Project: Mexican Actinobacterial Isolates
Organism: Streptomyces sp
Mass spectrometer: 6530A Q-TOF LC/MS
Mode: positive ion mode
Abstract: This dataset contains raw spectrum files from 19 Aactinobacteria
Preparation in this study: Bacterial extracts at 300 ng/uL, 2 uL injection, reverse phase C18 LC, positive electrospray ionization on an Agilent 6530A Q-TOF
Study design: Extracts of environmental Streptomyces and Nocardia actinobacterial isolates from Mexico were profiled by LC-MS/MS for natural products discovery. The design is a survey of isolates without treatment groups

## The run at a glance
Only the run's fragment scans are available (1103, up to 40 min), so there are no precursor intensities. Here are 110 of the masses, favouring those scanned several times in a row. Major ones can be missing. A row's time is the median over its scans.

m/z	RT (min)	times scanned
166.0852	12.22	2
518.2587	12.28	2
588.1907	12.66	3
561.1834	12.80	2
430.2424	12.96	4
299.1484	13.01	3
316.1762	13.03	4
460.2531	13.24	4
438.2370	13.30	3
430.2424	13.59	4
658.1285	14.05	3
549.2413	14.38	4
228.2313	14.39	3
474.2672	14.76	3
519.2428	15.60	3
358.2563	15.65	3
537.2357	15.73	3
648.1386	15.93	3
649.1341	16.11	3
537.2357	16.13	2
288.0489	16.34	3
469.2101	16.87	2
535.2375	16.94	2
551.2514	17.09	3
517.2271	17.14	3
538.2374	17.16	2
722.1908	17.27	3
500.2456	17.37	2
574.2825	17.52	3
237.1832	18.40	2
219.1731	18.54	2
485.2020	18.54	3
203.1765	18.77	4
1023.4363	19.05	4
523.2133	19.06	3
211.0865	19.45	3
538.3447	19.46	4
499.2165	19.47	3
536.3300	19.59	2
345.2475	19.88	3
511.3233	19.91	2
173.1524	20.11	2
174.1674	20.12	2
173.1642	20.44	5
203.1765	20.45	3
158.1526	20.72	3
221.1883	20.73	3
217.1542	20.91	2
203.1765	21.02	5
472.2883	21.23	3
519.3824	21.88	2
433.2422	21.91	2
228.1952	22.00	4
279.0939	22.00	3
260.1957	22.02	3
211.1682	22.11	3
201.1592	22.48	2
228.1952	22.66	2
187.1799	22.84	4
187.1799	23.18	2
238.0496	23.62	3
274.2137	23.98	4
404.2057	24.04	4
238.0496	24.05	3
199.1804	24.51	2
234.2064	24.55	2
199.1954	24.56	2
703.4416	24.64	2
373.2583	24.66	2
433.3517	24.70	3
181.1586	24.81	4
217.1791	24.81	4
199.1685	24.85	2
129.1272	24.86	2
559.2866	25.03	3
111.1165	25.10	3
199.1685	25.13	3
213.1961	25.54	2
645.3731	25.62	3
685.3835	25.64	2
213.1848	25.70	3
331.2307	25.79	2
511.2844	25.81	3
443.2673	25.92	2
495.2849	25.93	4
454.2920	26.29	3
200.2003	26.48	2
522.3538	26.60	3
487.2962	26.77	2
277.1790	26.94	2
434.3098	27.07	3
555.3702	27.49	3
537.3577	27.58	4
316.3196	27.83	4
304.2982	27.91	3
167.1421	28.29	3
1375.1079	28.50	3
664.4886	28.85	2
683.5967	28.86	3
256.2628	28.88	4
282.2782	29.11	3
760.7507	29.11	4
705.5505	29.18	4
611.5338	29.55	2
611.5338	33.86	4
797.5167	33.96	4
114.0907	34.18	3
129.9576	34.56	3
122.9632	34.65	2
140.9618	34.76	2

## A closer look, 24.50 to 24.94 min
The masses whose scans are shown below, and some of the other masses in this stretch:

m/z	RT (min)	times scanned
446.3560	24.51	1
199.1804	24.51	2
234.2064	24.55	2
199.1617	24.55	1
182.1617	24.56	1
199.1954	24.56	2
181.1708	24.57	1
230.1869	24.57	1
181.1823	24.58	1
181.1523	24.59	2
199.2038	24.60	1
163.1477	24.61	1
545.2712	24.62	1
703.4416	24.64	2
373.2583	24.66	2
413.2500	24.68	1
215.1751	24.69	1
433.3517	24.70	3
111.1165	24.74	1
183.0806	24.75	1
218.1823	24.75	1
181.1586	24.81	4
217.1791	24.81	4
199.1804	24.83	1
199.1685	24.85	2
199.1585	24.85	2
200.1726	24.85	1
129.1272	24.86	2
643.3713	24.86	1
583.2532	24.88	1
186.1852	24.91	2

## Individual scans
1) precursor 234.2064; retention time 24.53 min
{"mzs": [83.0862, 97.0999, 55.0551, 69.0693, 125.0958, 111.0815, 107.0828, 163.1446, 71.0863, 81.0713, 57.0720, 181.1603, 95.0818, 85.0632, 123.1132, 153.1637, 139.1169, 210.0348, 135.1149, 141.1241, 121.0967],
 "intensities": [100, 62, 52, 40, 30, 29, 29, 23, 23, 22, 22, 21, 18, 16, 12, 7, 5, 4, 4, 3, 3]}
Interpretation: Composition C12H28NO3+; not identified further.
Peak formulas, by exact mass: 181.1603: C12H21O+ | 153.1637: C11H21+ | 125.0958: C8H13O+ | 111.0815: C7H11O+ | 97.0999: C7H13+ | 85.0632: C5H9O+ | 83.0862: C6H11+ | 81.0713: C6H9+ | 71.0863: C5H11+ | 69.0693: C5H9+ | 55.0551: C4H7+
Chance of each structure for C12H24O3 [M+NH4]+: 0.16 3-hydroxylauric acid, CCCCCCCCCC(O)CC(=O)O | 0.84 other

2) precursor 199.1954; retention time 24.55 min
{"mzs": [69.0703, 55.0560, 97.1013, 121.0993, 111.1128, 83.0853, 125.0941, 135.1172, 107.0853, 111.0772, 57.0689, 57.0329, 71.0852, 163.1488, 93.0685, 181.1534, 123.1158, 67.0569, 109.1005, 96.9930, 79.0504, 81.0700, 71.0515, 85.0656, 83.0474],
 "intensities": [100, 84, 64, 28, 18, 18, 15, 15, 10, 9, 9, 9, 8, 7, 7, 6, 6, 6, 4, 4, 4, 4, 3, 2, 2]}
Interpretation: No confident formula. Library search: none.

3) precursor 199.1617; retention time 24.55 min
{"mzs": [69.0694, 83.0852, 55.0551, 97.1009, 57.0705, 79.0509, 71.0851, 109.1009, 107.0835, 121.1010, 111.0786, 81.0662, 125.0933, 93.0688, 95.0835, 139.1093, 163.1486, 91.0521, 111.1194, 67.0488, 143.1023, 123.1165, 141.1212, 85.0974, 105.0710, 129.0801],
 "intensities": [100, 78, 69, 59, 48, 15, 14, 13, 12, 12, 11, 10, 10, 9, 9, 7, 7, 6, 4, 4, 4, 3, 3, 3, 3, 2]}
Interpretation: No confident formula. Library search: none.

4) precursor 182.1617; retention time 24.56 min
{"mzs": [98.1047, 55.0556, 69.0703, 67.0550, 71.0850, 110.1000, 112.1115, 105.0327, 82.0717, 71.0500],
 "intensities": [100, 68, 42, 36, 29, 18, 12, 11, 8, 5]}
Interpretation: Small ions: 71.0850 C5H11+. No confident formula. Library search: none.

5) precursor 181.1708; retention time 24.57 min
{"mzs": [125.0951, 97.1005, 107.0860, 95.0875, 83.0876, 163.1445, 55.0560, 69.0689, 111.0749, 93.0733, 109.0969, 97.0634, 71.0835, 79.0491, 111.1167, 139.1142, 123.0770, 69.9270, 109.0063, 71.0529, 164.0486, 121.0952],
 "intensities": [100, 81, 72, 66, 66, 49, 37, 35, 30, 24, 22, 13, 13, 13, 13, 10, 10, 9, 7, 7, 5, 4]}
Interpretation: Small ions: 111.1167 C8H15+, 107.0860 C8H11+, 97.1005 C7H13+, 69.0689 C5H9+, 55.0560 C4H7+. No confident formula. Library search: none.

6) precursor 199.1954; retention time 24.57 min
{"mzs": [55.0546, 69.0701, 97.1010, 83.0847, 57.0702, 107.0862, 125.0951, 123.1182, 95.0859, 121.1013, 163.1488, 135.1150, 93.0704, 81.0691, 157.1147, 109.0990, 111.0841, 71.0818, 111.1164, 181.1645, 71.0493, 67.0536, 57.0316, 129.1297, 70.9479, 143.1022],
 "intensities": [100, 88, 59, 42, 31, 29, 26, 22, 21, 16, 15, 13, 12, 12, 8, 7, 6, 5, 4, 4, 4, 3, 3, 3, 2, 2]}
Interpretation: No confident formula. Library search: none.

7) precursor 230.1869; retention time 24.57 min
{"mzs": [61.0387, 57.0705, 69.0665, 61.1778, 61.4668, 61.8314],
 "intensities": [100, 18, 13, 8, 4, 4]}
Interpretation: Best ion formula, uncertain: C11H24N3O2+.
Peak formulas, by exact mass: 57.0705: C4H9+

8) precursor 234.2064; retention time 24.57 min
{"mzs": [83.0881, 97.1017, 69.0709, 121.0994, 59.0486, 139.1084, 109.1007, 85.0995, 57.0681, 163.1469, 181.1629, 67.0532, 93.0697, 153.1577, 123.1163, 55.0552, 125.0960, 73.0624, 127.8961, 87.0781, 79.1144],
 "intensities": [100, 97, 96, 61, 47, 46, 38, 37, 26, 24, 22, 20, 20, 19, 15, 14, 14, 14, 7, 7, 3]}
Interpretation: Composition C12H28NO3+; not identified further. A better scan would help confirm this.
Peak formulas, by exact mass: 163.1469: C12H19+ | 125.0960: C8H13O+ | 123.1163: C9H15+ | 121.0994: C9H13+ | 109.1007: C8H13+ | 97.1017: C7H13+ | 93.0697: C7H9+ | 85.0995: C6H13+ | 69.0709: C5H9+ | 67.0532: C5H7+ | 59.0486: C3H7O+ | 57.0681: C4H9+ | 55.0552: C4H7+
Chance of each structure for C12H24O3 [M+NH4]+: 0.13 3-hydroxylauric acid, CCCCCCCCCC(O)CC(=O)O | 0.87 other

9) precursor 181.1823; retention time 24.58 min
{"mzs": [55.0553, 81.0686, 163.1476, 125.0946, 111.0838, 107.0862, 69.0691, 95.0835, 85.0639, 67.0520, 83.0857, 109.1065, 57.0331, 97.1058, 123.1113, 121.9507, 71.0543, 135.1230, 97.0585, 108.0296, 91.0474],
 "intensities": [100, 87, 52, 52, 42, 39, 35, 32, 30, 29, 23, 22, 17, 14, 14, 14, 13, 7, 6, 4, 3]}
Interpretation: No confident formula. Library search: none.

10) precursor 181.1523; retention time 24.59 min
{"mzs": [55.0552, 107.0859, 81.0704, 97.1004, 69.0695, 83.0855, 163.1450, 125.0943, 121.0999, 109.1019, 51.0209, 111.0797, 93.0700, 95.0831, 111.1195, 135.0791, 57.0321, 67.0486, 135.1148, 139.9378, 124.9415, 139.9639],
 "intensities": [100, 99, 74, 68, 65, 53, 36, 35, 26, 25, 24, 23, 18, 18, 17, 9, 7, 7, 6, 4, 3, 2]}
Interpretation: No confident formula. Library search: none.

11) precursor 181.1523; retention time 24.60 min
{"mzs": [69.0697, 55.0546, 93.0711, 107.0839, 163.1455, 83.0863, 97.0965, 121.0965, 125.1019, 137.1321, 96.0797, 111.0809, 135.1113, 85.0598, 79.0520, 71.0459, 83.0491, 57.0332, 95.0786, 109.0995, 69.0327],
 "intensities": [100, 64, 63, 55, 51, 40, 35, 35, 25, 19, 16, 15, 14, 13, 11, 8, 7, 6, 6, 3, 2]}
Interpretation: Precursor loses C2H6O to 135.1113. Small ions: 135.1113 C5H15N2O2+. No confident formula. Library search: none.

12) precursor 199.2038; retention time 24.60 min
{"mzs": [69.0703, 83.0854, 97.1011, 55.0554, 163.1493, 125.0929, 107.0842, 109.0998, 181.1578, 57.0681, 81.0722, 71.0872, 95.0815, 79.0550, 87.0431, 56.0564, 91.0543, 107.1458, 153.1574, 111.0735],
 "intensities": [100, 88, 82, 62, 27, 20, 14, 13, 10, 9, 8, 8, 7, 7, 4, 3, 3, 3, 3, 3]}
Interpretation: Likely formula C13H26O ([M+H]+, ion C13H27O+).
Peak formulas, by exact mass: 109.0998: C8H13+ | 97.1011: C7H13+ | 83.0854: C6H11+ | 71.0872: C5H11+ | 69.0703: C5H9+ | 57.0681: C4H9+ | 55.0554: C4H7+

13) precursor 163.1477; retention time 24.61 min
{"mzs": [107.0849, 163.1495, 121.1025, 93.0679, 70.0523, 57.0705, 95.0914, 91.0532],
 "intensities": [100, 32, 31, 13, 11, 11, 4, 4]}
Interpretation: Composition C12H19+; not identified further.
Peak formulas, by exact mass: 163.1495: precursor | 121.1025: C9H13+ | 107.0849: C8H11+ | 93.0679: C7H9+ | 57.0705: C4H9+

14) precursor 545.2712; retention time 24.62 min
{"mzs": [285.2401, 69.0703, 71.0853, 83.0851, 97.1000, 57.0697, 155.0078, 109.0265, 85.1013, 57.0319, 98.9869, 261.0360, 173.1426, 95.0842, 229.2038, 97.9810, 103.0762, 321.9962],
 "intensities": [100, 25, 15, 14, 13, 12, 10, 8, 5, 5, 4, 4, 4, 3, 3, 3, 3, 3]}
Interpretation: A weak lead: LPI 14:0, C23H45O12P, [M+H]+.
Peak formulas, by exact mass: 285.2401: C17H33O3+ | 109.0265: C6H5O2+ | 97.1000: C7H13+ | 85.1013: C6H13+ | 83.0851: C6H11+ | 71.0853: C5H11+ | 69.0703: C5H9+ | 57.0697: C4H9+ | 57.0319: C3H5O+

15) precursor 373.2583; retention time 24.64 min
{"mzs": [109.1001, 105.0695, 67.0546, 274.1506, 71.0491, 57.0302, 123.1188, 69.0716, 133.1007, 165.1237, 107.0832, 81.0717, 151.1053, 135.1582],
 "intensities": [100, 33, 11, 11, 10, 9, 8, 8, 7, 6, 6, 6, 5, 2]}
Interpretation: Best ion formula, uncertain: C20H37O6+.
Peak formulas, by exact mass: 133.1007: C10H13+ | 109.1001: C8H13+ | 105.0695: C8H9+ | 71.0491: C4H7O+ | 69.0716: C5H9+ | 67.0546: C5H7+
Chance of each structure for C20H36O6 [M+H]+: 0.12 4,7-di(butanoyloxy)octyl butanoate, CCCC(=O)OCCCC(CCC(C)OC(=O)CCC)OC(=O)CCC | 0.88 other

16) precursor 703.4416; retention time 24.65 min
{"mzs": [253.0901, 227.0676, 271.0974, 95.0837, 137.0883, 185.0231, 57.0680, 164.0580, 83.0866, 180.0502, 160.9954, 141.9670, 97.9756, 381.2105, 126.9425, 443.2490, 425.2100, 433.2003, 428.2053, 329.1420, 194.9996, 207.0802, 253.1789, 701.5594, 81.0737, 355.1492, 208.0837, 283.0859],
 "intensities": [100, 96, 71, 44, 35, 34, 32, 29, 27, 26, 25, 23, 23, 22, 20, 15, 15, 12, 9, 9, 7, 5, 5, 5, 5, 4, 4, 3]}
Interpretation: Small ions: 83.0866 C6H11+, 57.0680 C4H9+. No confident formula. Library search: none.

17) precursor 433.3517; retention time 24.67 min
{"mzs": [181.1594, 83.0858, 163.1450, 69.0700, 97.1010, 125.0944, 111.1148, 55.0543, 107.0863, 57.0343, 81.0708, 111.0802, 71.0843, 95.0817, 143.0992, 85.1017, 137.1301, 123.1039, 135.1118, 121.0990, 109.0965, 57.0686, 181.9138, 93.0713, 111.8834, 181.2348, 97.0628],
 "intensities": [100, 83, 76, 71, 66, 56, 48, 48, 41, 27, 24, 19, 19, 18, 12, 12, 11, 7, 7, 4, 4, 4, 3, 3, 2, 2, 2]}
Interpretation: Small ions: 111.1148 C8H15+, 107.0863 C8H11+, 97.1010 C7H13+, 85.1017 C6H13+, 83.0858 C6H11+, 81.0708 C6H9+, 71.0843 C5H11+, 69.0700 C5H9+, 57.0343 C3H5O+, 55.0543 C4H7+. No confident formula. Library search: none.

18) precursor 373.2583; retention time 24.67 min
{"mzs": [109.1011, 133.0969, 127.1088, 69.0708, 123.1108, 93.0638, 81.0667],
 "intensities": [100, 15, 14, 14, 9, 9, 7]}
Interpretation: Best ion formula, uncertain: C20H37O6+.
Peak formulas, by exact mass: 109.1011: C8H13+ | 69.0708: C5H9+
Chance of each structure for C20H36O6 [M+H]+: 0.41 4,7-di(butanoyloxy)octyl butanoate, CCCC(=O)OCCCC(CCC(C)OC(=O)CCC)OC(=O)CCC | 0.59 other

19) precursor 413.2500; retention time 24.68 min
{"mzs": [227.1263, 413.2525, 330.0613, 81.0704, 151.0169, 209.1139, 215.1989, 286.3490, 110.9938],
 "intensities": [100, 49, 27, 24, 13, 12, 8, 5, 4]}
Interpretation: Small ions: 81.0704 C6H9+. Formula candidates: C20H38NaO7+, score 0.17. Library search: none.

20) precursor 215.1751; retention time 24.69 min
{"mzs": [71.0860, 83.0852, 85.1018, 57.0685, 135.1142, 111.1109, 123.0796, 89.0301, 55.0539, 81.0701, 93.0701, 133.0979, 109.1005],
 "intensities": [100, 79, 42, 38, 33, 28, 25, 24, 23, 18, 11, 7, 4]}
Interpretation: Best ion formula, uncertain: C11H23N2O2+.
Peak formulas, by exact mass: 135.1142: C5H15N2O2+ | 133.0979: C5H13N2O2+ | 123.0796: C8H11O+ | 93.0701: C7H9+ | 85.1018: C6H13+ | 83.0852: C6H11+ | 81.0701: C6H9+ | 71.0860: C5H11+ | 57.0685: C4H9+ | 55.0539: C4H7+

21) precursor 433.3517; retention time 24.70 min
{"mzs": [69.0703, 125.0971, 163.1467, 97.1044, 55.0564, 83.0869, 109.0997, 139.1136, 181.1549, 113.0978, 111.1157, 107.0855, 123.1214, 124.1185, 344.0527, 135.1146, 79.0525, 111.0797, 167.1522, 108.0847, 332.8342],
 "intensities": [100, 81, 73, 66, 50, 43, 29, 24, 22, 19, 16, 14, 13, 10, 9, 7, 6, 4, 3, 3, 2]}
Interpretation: Small ions: 111.1157 C8H15+, 83.0869 C6H11+, 69.0703 C5H9+. Formula candidates: C24H49O6+, score 0.46. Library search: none.

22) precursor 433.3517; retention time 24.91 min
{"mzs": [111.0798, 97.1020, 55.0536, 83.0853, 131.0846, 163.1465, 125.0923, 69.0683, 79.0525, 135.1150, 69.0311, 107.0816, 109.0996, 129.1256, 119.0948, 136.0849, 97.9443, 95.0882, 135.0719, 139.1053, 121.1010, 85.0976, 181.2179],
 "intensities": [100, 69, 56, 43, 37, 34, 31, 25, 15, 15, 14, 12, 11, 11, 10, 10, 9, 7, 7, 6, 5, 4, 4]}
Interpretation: Small ions: 97.1020 C7H13+, 83.0853 C6H11+, 69.0683 C5H9+, 55.0536 C4H7+. No confident formula. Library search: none.

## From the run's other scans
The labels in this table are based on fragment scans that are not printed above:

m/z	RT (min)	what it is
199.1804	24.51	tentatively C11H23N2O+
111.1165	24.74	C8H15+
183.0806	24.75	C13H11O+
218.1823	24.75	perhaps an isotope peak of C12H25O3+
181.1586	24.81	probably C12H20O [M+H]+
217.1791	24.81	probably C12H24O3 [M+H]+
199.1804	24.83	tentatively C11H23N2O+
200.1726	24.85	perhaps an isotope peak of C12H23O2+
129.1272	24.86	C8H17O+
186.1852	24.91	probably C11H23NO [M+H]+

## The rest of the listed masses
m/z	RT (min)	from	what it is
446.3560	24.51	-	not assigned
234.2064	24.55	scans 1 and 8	C12H28NO3+
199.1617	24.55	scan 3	not assigned
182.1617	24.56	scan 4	not assigned
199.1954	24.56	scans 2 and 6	not assigned
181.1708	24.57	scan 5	not assigned
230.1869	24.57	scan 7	tentatively C11H24N3O2+
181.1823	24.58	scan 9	not assigned
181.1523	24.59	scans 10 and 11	not assigned
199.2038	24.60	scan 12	probably C13H26O [M+H]+
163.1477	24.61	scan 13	C12H19+
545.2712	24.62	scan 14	tentatively LPI 14:0, C23H45O12P [M+H]+
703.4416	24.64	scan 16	not assigned
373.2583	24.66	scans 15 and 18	tentatively C20H37O6+
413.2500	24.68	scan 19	not assigned
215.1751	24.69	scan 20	tentatively C11H23N2O2+
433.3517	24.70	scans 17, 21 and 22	not assigned
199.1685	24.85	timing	probably [M+H-H2O]+ of the molecule that gives 217.1791 (C12H24O3)
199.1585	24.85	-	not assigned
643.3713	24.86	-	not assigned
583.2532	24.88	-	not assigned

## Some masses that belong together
- At 24.81 min, 2 masses probably come from one molecule, C12H24O3: 217.1791 [M+H]+ and 199.1685 [M+H-H2O]+.